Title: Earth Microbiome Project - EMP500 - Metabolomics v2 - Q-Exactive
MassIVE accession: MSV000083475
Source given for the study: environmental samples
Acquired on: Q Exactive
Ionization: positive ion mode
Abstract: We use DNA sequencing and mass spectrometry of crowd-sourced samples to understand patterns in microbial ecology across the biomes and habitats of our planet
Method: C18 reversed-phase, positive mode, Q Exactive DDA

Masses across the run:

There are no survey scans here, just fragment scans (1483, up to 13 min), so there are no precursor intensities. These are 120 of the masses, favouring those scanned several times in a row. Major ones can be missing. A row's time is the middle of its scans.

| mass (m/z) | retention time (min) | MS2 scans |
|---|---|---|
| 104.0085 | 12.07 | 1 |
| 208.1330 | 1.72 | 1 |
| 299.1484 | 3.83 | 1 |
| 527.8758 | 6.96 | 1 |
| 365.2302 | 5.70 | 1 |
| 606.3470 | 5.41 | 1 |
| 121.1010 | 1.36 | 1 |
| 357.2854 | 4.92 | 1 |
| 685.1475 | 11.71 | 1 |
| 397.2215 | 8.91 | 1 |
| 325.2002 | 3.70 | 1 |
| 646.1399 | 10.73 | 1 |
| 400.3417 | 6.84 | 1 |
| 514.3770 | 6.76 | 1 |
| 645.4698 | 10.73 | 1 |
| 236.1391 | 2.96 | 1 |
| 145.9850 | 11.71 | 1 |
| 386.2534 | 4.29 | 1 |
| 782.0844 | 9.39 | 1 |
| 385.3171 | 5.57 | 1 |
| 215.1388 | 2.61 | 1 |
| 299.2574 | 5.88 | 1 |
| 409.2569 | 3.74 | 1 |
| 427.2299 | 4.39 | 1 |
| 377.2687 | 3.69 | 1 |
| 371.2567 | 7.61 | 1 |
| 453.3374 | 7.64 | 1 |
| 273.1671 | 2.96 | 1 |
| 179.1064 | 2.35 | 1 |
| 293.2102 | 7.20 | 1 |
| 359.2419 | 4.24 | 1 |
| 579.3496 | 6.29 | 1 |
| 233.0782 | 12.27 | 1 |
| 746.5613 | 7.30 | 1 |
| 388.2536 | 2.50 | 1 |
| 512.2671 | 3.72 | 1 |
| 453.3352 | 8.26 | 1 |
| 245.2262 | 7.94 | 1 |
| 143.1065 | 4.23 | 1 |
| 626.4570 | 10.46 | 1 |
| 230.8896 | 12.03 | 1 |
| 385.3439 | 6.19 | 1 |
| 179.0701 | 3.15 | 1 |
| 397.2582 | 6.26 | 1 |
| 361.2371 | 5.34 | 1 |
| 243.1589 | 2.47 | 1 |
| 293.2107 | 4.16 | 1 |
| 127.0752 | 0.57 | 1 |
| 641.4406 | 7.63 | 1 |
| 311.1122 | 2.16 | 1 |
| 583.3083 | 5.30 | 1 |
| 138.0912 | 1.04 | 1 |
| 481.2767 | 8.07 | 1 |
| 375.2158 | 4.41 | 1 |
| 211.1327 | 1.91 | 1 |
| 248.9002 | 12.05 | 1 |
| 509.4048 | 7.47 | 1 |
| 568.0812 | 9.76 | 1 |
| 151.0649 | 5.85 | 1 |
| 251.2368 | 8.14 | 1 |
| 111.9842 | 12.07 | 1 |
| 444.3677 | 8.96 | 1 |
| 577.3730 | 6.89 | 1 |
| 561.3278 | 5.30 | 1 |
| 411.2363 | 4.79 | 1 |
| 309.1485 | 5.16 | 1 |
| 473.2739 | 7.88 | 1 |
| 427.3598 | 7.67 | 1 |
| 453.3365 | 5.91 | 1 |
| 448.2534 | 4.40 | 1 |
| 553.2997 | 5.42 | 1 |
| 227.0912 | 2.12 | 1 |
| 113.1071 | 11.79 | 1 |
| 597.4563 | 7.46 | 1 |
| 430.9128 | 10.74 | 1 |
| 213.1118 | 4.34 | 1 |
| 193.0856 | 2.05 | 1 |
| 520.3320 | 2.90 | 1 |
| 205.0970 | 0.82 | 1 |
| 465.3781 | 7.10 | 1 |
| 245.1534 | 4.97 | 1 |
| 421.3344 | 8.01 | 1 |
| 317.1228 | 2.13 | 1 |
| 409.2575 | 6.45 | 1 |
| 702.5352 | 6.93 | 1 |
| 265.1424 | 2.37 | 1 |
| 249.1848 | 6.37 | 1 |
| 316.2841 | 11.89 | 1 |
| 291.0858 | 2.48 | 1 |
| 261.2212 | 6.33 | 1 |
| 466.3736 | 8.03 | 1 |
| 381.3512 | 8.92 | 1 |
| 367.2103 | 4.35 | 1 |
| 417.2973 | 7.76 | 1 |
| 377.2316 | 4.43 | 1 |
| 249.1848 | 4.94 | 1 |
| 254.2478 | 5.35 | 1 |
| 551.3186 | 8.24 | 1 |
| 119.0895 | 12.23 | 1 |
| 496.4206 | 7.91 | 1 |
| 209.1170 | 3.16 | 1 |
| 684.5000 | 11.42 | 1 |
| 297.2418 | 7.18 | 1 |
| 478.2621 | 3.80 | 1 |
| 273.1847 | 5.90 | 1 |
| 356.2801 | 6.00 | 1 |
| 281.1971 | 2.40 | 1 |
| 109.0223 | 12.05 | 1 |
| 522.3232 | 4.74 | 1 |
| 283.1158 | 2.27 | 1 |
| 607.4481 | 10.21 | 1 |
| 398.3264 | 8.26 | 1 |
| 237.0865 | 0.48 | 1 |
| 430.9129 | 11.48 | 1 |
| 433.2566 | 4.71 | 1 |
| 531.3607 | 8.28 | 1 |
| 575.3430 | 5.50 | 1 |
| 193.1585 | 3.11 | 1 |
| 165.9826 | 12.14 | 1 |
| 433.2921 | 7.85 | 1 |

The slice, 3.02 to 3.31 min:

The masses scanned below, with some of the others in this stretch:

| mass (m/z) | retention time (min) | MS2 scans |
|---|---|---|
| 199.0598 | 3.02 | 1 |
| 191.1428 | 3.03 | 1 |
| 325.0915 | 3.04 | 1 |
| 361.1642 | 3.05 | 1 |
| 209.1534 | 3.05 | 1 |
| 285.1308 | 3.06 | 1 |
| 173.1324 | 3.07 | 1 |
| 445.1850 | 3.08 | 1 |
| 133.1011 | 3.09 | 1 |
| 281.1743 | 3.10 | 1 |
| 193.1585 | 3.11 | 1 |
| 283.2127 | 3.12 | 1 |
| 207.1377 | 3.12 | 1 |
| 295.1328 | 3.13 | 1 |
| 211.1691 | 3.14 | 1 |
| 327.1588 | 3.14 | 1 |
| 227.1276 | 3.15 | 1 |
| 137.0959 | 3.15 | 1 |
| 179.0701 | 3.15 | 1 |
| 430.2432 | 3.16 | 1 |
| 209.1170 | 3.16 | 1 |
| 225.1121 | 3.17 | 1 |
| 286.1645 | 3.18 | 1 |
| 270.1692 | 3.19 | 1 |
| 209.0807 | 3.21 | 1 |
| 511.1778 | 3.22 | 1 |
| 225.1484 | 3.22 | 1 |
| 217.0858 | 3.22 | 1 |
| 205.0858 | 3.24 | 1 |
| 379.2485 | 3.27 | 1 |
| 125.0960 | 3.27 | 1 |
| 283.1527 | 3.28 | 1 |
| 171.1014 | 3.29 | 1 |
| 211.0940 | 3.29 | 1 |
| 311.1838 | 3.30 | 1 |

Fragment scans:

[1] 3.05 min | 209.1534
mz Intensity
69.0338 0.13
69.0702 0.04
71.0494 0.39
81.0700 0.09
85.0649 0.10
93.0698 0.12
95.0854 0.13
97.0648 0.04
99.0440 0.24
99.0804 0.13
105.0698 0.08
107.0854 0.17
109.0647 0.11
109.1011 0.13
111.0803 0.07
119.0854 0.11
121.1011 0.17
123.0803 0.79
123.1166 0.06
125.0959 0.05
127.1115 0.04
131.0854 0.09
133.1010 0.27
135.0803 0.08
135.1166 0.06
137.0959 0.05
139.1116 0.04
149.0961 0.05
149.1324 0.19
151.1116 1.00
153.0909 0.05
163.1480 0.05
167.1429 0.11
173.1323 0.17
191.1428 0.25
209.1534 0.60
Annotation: Likely formula C13H20O2 ([M+H]+, ion C13H21O2+).
Structure candidates for C13H20O2 [M+H]+, most likely first:
  CC(=O)C=CC12OC1(C)CCCC2(C)C: 19%
  3,5,5-trimethyl-4-(3-oxobutyl)cyclohex-2-en-1-one, CC(=O)CCC1C(C)=CC(=O)CC1(C)C: 9%
  none of these: 72%
Fragment ions:
  69.0338 C4H5O+
  71.0494 C4H7O+
  81.0700 C6H9+
  85.0649 C5H9O+
  93.0698 C7H9+
  95.0854 C7H11+
  99.0440 C5H7O2+
  99.0804 C6H11O+
  105.0698 C8H9+
  107.0854 C8H11+
  109.0647 C7H9O+
  109.1011 C8H13+
  111.0803 C7H11O+ (C6H10O lost)
  119.0854 C9H11+ (C4H10O2 lost)
  123.0803 C8H11O+ (C5H10O lost)
  123.1166 C9H15+ (C4H6O2 lost)
  125.0959 C8H13O+ (C5H8O lost)
  131.0854 C10H11+
  133.1010 C10H13+ (C3H8O2 lost)
  135.0803 C9H11O+ (C4H10O lost)
  135.1166 C10H15+ (C3H6O2 lost)
  137.0959 C9H13O+ (C4H8O lost)
  139.1116 C9H15O+ (C4H6O lost)
  149.0961 C10H13O+ (C3H8O lost)
  149.1324 C11H17+ (C2H4O2 lost)
  151.1116 C10H15O+ (C3H6O lost)
  153.0909 C9H13O2+ (C4H8 lost)
  163.1480 C12H19+ (CH2O2 lost)
  167.1429 C11H19O+ (C2H2O lost)
  173.1323 C13H17+ (2 H2O lost)
  191.1428 C13H19O+ (H2O lost)
  209.1534 C13H21O2+ precursor

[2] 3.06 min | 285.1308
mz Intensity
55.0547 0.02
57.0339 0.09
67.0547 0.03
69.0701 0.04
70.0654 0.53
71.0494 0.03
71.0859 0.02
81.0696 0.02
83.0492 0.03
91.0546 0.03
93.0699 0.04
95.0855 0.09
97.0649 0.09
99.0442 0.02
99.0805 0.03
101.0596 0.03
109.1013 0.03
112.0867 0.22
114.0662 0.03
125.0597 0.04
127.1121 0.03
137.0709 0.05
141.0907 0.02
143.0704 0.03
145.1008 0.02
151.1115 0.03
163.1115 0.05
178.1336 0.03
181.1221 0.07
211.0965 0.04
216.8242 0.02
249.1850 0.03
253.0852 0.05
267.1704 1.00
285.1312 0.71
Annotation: Low-mass fragments fit 112.0867 C5H10N3+, 97.0649 C6H9O+, 95.0855 C7H11+, 70.0654 C4H8N+, 57.0339 C3H5O+. Formula: undetermined. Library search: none.

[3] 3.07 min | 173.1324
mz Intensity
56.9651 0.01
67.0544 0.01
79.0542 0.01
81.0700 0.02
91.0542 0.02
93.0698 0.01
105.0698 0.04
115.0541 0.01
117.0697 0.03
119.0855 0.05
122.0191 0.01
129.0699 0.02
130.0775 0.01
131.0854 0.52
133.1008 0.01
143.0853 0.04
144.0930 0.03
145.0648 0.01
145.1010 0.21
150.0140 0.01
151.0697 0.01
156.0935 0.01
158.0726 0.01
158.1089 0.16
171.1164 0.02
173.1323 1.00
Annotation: Ion formula C13H17+; adduct and structure open.
Fragment ions:
  105.0698 C8H9+ (C5H8 lost)
  117.0697 C9H9+ (C4H8 lost)
  119.0855 C9H11+ (C4H6 lost)
  129.0699 C10H9+ (C3H8 lost)
  131.0854 C10H11+ (C3H6 lost)
  143.0853 C11H11+ (C2H6 lost)
  145.1010 C11H13+ (C2H4 lost)
  158.1089 C12H14+•
  173.1323 C13H17+ precursor

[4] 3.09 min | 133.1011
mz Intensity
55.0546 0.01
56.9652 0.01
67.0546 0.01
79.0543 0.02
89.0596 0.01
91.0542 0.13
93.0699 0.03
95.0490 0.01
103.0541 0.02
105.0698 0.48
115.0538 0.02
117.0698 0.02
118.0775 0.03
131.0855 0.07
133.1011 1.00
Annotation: Ion formula C10H13+; adduct and structure open.
Fragment ions:
  79.0543 C6H7+ (C4H6 lost)
  91.0542 C7H7+ (C3H6 lost)
  93.0699 C7H9+ (C3H4 lost)
  105.0698 C8H9+ (C2H4 lost)
  133.1011 C10H13+ precursor

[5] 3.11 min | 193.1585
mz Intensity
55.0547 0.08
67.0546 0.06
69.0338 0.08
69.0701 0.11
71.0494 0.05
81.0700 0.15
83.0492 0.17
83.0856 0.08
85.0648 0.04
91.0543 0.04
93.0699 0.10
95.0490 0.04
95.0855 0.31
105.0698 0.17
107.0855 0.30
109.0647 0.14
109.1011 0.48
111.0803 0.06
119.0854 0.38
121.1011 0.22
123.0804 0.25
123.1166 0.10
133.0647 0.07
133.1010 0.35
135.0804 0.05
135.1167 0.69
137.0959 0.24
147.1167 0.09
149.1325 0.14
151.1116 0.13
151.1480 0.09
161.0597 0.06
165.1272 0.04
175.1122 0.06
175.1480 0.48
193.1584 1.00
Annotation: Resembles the [M+H-2H2O]+ spectrum of 12-Hydroxy lauric acid (O=C(O)CCCCCCCCCCCO, m/z 181.1587); the precursor differs by +C. That gives C13H21O+. Treat the relationship as a lead only.
Fragment ions:
  55.0547 C4H7+
  67.0546 C5H7+
  69.0338 C4H5O+
  69.0701 C5H9+
  71.0494 C4H7O+
  81.0700 C6H9+
  83.0492 C5H7O+
  83.0856 C6H11+
  85.0648 C5H9O+
  91.0543 C7H7+
  93.0699 C7H9+
  95.0490 C6H7O+ (C7H14 lost)
  95.0855 C7H11+ (C6H10O lost)
  105.0698 C8H9+ (C5H12O lost)
  107.0855 C8H11+ (C5H10O lost)
  109.0647 C7H9O+ (C6H12 lost)
  109.1011 C8H13+ (C5H8O lost)
  111.0803 C7H11O+ (C6H10 lost)
  119.0854 C9H11+ (C4H10O lost)
  123.0804 C8H11O+ (C5H10 lost)
  123.1166 C9H15+ (C4H6O lost)
  133.1010 C10H13+ (C3H8O lost)
  135.1167 C10H15+ (C3H6O lost)
  137.0959 C9H13O+ (C4H8 lost)
  147.1167 C11H15+ (C2H6O lost)
  149.1325 C11H17+ (C2H4O lost)
  151.1116 C10H15O+ (C3H6 lost)
  151.1480 C11H19+ (C2H2O lost)
  175.1480 C13H19+ (H2O lost)
  193.1584 C13H21O+ precursor

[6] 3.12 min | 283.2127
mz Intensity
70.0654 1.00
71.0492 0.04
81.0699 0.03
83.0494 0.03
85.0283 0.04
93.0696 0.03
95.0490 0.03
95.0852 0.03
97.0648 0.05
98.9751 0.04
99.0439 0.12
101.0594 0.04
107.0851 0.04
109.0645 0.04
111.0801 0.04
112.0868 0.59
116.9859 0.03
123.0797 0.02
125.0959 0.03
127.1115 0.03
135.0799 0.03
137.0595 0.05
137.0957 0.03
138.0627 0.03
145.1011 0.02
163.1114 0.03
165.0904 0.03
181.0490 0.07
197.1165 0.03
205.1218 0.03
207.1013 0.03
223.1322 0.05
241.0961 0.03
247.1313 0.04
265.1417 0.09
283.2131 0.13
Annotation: Low-mass fragments fit 112.0868 C5H10N3+, 70.0654 C4H8N+. Candidate ion formulas, none certain: C14H27N4O2+ 0.29. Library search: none.

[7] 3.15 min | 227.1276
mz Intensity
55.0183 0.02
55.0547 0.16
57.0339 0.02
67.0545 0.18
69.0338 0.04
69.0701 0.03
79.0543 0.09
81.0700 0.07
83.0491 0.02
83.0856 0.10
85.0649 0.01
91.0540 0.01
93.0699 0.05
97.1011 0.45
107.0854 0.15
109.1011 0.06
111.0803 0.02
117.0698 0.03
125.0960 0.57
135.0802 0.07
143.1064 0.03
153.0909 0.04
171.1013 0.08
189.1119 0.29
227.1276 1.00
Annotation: Ion formula C12H19O4+; adduct and structure open.
Fragment ions:
  55.0547 C4H7+
  57.0339 C3H5O+
  67.0545 C5H7+
  69.0338 C4H5O+
  69.0701 C5H9+
  79.0543 C6H7+
  81.0700 C6H9+
  83.0856 C6H11+
  93.0699 C7H9+
  97.1011 C7H13+
  107.0854 C8H11+
  109.1011 C8H13+
  117.0698 C9H9+
  125.0960 C8H13O+
  135.0802 C9H11O+ (C3H8O3 lost)
  143.1064 C8H15O2+ (C4H4O2 lost)
  153.0909 C9H13O2+ (C3H6O2 lost)
  171.1013 C9H15O3+ (C3H4O lost)
  189.1119 C9H17O4+ (C3H2 lost)
  227.1276 C12H19O4+ precursor

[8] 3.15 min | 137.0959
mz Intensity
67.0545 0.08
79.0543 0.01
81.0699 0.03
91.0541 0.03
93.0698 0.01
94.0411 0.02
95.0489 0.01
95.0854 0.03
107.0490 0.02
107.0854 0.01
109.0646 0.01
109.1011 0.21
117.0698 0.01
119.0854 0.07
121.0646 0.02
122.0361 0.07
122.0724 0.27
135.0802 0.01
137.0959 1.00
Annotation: Ion formula C9H13O+; adduct and structure open.
Fragment ions:
  67.0545 C5H7+ (C4H6O lost)
  79.0543 C6H7+ (C3H6O lost)
  81.0699 C6H9+ (C3H4O lost)
  91.0541 C7H7+ (C2H6O lost)
  93.0698 C7H9+ (C2H4O lost)
  95.0489 C6H7O+ (C3H6 lost)
  95.0854 C7H11+ (C2H2O lost)
  107.0490 C7H7O+ (C2H6 lost)
  109.1011 C8H13+ (CO lost)
  119.0854 C9H11+ (H2O lost)
  121.0646 C8H9O+ (CH4 lost)
  122.0724 C8H10O+•
  137.0959 C9H13O+ precursor

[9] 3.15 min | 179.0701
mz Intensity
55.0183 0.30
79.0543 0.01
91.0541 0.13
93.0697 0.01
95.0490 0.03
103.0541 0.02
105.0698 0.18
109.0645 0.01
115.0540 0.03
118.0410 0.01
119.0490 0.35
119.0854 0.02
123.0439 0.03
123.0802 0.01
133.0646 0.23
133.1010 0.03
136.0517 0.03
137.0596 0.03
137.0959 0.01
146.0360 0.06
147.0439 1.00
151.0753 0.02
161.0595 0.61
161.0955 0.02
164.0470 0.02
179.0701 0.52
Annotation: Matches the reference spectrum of Coniferyl aldehyde. Formula C10H10O3, ion [M+H]+, structure COc1cc(C=CC=O)ccc1O. Compound class: Phenols.
Fragment ions:
  55.0183 C3H3O+
  91.0541 C7H7+ benzyl/tropylium
  95.0490 C6H7O+ (C4H4O2 lost)
  103.0541 C8H7+ (C2H4O3 lost)
  105.0698 C8H9+ (C2H2O3 lost)
  115.0540 C9H7+ (CH2O2 + H2O lost)
  119.0490 C8H7O+ (C2H4O2 lost)
  123.0439 C7H7O2+ from *c1ccc(O)c(OC)c1
  133.0646 C9H9O+ (CH2O2 lost)
  137.0596 C8H9O2+ (C2H2O lost)
  147.0439 C9H7O2+ coumaroyl acylium
  151.0753 C9H11O2+ (CO lost)
  161.0595 C10H9O2+ (H2O lost)
  179.0701 C10H11O3+ precursor

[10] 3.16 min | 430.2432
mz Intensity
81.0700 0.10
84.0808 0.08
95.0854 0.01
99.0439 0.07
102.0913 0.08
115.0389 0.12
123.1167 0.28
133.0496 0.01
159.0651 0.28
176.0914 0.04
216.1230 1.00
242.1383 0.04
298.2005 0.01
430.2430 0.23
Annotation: Ion formula C21H36NO8+; adduct and structure open. Likely class: Carboxylic acids and derivatives.
Fragment ions:
  81.0700 C6H9+
  84.0808 C5H10N+
  99.0439 C5H7O2+
  102.0913 C5H12NO+
  115.0389 C5H7O3+
  123.1167 C9H15+
  159.0651 C7H11O4+
  176.0914 C7H14NO4+
  216.1230 C10H18NO4+
  242.1383 C12H20NO4+
  430.2430 C21H36NO8+ precursor

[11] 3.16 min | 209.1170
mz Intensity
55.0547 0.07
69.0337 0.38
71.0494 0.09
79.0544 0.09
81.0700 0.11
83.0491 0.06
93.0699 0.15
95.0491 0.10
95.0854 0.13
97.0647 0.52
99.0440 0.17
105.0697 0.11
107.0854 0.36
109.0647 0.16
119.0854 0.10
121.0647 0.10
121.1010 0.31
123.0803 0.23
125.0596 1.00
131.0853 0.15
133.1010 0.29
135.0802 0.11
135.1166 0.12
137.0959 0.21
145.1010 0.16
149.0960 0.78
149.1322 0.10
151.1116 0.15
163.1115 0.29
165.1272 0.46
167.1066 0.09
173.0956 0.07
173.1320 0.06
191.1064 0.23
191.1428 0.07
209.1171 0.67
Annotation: Ion formula C12H17O3+; adduct and structure open. Possibly formed in the source.
Fragment ions:
  55.0547 C4H7+
  69.0337 C4H5O+
  71.0494 C4H7O+
  79.0544 C6H7+
  81.0700 C6H9+
  83.0491 C5H7O+
  93.0699 C7H9+
  95.0491 C6H7O+
  95.0854 C7H11+
  97.0647 C6H9O+
  99.0440 C5H7O2+
  105.0697 C8H9+
  107.0854 C8H11+
  109.0647 C7H9O+
  119.0854 C9H11+ (C3H6O3 lost)
  121.0647 C8H9O+ (C4H8O2 lost)
  123.0803 C8H11O+ (C4H6O2 lost)
  125.0596 C7H9O2+ (C5H8O lost)
  131.0853 C10H11+ (C2H6O3 lost)
  133.1010 C10H13+ (C2H4O3 lost)
  135.0802 C9H11O+ (C3H6O2 lost)
  135.1166 C10H15+ (C2H2O3 lost)
  137.0959 C9H13O+ (C3H4O2 lost)
  145.1010 C11H13+ (CH2O2 + H2O lost)
  149.0960 C10H13O+ (C2H4O2 lost)
  151.1116 C10H15O+ (C2H2O2 lost)
  163.1115 C11H15O+ (CH2O2 lost)
  165.1272 C11H17O+ (CO2 lost)
  167.1066 C10H15O2+ (C2H2O lost)
  173.0956 C12H13O+ (2 H2O lost)
  191.1064 C12H15O2+ (H2O lost)
  209.1171 C12H17O3+ precursor

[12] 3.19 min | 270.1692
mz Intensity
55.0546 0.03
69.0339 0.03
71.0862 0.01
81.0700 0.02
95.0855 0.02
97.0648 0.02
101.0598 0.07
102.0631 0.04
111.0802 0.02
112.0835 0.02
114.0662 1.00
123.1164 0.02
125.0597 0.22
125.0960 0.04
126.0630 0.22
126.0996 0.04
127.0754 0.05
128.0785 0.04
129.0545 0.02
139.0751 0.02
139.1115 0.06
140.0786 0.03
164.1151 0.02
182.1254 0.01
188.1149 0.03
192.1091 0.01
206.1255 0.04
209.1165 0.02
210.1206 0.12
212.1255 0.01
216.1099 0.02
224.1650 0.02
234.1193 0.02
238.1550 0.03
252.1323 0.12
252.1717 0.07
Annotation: Ion formula C14H24NO4+; adduct and structure open. A better scan would help confirm this.

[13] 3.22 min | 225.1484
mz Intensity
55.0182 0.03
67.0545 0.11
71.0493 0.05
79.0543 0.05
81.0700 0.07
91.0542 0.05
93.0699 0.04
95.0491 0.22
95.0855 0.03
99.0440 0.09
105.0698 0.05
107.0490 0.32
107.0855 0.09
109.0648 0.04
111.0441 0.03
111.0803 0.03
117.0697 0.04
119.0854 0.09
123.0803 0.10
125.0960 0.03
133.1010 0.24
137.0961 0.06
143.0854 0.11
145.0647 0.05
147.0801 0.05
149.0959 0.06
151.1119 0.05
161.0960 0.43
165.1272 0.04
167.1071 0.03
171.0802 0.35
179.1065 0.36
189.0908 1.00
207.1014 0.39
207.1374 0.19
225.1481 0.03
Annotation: Likely formula C13H20O3 ([M+H]+, ion C13H21O3+).
Fragment ions:
  67.0545 C5H7+
  71.0493 C4H7O+
  79.0543 C6H7+
  81.0700 C6H9+
  91.0542 C7H7+
  95.0491 C6H7O+
  99.0440 C5H7O2+
  105.0698 C8H9+
  107.0490 C7H7O+
  107.0855 C8H11+
  109.0648 C7H9O+
  119.0854 C9H11+
  123.0803 C8H11O+
  133.1010 C10H13+ (C3H8O3 lost)
  137.0961 C9H13O+ (C4H8O2 lost)
  143.0854 C11H11+
  145.0647 C10H9O+
  147.0801 C10H11O+
  149.0959 C10H13O+ (C3H8O2 lost)
  151.1119 C10H15O+ (C3H6O2 lost)
  161.0960 C11H13O+
  179.1065 C11H15O2+ (C2H6O lost)
  207.1374 C13H19O2+ (H2O lost)
  225.1481 C13H21O3+ precursor

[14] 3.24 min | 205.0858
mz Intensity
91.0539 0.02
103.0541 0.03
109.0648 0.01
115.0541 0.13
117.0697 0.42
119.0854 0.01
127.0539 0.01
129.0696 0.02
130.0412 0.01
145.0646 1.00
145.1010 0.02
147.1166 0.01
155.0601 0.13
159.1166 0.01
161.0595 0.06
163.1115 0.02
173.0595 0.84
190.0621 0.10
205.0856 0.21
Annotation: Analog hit: Sinapyl alcohol | COc1cc(C=CCO)cc(OC)c1O | [M+H-H2O]+ | delta +12.0000 | +C. Ion formula C12H13O3+. Treat the relationship as a lead only.
Fragment ions:
  91.0539 C7H7+
  103.0541 C8H7+
  109.0648 C7H9O+ (C5H4O2 lost)
  115.0541 C9H7+ (C3H6O3 lost)
  117.0697 C9H9+ (C3H4O3 lost)
  119.0854 C9H11+ (C3H2O3 lost)
  127.0539 C10H7+ (C2H6O3 lost)
  129.0696 C10H9+ (C2H4O3 lost)
  145.0646 C10H9O+ (C2H4O2 lost)
  161.0595 C10H9O2+ (C2H4O lost)
  173.0595 C11H9O2+ (CH4O lost)
  205.0856 C12H13O3+ precursor

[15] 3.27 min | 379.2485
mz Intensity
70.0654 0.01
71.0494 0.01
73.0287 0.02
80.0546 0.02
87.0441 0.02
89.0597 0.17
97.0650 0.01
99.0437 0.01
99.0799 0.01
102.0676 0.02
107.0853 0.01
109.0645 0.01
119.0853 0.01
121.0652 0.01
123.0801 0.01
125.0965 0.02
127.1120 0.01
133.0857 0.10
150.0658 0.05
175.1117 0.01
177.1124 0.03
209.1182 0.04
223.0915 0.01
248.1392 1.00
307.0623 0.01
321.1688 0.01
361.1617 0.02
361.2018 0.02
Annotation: Low-mass fragments fit 133.0857 C6H13O3+, 89.0597 C4H9O2+. Formula: undetermined. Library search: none.

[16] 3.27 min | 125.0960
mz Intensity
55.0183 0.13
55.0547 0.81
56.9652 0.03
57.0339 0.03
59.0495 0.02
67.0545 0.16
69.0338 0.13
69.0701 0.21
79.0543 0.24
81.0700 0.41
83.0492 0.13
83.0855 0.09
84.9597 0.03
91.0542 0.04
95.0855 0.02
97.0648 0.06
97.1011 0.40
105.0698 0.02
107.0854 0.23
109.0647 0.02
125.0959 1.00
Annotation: Ion formula C8H13O+; adduct and structure open.
Fragment ions:
  55.0183 C3H3O+ (C5H10 lost)
  55.0547 C4H7+ (C4H6O lost)
  67.0545 C5H7+ (C3H6O lost)
  69.0338 C4H5O+ (C4H8 lost)
  69.0701 C5H9+ (C3H4O lost)
  79.0543 C6H7+ (C2H6O lost)
  81.0700 C6H9+ (C2H4O lost)
  83.0492 C5H7O+ (C3H6 lost)
  83.0855 C6H11+ (C2H2O lost)
  91.0542 C7H7+
  97.0648 C6H9O+ (C2H4 lost)
  97.1011 C7H13+ (CO lost)
  107.0854 C8H11+ (H2O lost)
  125.0959 C8H13O+ precursor

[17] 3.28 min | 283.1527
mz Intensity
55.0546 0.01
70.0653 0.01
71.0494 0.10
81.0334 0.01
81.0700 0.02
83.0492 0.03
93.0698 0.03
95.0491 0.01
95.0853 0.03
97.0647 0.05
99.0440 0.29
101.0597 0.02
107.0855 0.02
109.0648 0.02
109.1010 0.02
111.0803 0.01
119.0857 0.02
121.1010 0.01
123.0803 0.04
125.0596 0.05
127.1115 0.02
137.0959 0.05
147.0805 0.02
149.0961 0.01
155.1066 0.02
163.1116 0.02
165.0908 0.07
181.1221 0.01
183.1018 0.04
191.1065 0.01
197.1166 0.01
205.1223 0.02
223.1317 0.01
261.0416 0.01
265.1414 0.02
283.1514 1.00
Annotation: Neutral losses: C6H10O4 to 137.0959. Low-mass fragments fit 163.1116 C11H15O+, 155.1066 C9H15O2+, 137.0959 C9H13O+, 127.1115 C8H15O+, 125.0596 C7H9O2+, 123.0803 C8H11O+, 119.0857 C9H11+, 109.1010 C8H13+, 109.0648 C7H9O+, 107.0855 C8H11+, 101.0597 C5H9O2+, 99.0440 C5H7O2+, 97.0647 C6H9O+, 95.0853 C7H11+, 93.0698 C7H9+, 83.0492 C5H7O+, 81.0700 C6H9+, 71.0494 C4H7O+. Formula: undetermined. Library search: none.

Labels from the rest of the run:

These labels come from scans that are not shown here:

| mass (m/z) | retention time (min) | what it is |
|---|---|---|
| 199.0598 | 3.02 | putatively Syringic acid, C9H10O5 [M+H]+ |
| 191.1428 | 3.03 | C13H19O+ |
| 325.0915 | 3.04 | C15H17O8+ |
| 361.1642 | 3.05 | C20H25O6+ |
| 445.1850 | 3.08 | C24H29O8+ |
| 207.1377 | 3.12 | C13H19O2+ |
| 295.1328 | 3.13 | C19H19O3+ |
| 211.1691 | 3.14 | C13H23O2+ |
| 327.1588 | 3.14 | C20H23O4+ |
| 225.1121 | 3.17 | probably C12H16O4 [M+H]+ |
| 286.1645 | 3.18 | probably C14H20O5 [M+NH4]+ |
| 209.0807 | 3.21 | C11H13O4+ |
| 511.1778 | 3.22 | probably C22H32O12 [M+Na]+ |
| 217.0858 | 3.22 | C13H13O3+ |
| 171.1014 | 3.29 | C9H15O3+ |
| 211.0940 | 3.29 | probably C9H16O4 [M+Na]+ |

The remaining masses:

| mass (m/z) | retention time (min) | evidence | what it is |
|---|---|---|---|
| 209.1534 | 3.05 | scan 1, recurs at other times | probably C13H20O2 [M+H]+ (perhaps background, or a peak's tail) |
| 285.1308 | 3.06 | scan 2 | no label |
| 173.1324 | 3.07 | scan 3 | C13H17+ |
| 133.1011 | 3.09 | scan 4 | C10H13+ |
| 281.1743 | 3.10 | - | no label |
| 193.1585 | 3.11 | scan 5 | C13H21O+ |
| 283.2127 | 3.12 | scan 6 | no label |
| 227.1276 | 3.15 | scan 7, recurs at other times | C12H19O4+ (perhaps background, or a peak's tail) |
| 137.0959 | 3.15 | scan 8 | C9H13O+ |
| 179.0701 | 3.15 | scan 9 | putatively Coniferyl aldehyde, C10H10O3 [M+H]+ |
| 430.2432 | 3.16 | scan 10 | C21H36NO8+ |
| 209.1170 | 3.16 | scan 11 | C12H17O3+ |
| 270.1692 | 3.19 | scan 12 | probably C14H24NO4+ |
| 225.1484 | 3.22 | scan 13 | probably C13H20O3 [M+H]+ |
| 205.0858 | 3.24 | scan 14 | C12H13O3+ |
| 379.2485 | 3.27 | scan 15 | no label |
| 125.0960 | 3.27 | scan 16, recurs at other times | C8H13O+ (perhaps background, or a peak's tail) |
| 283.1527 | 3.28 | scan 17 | no label |
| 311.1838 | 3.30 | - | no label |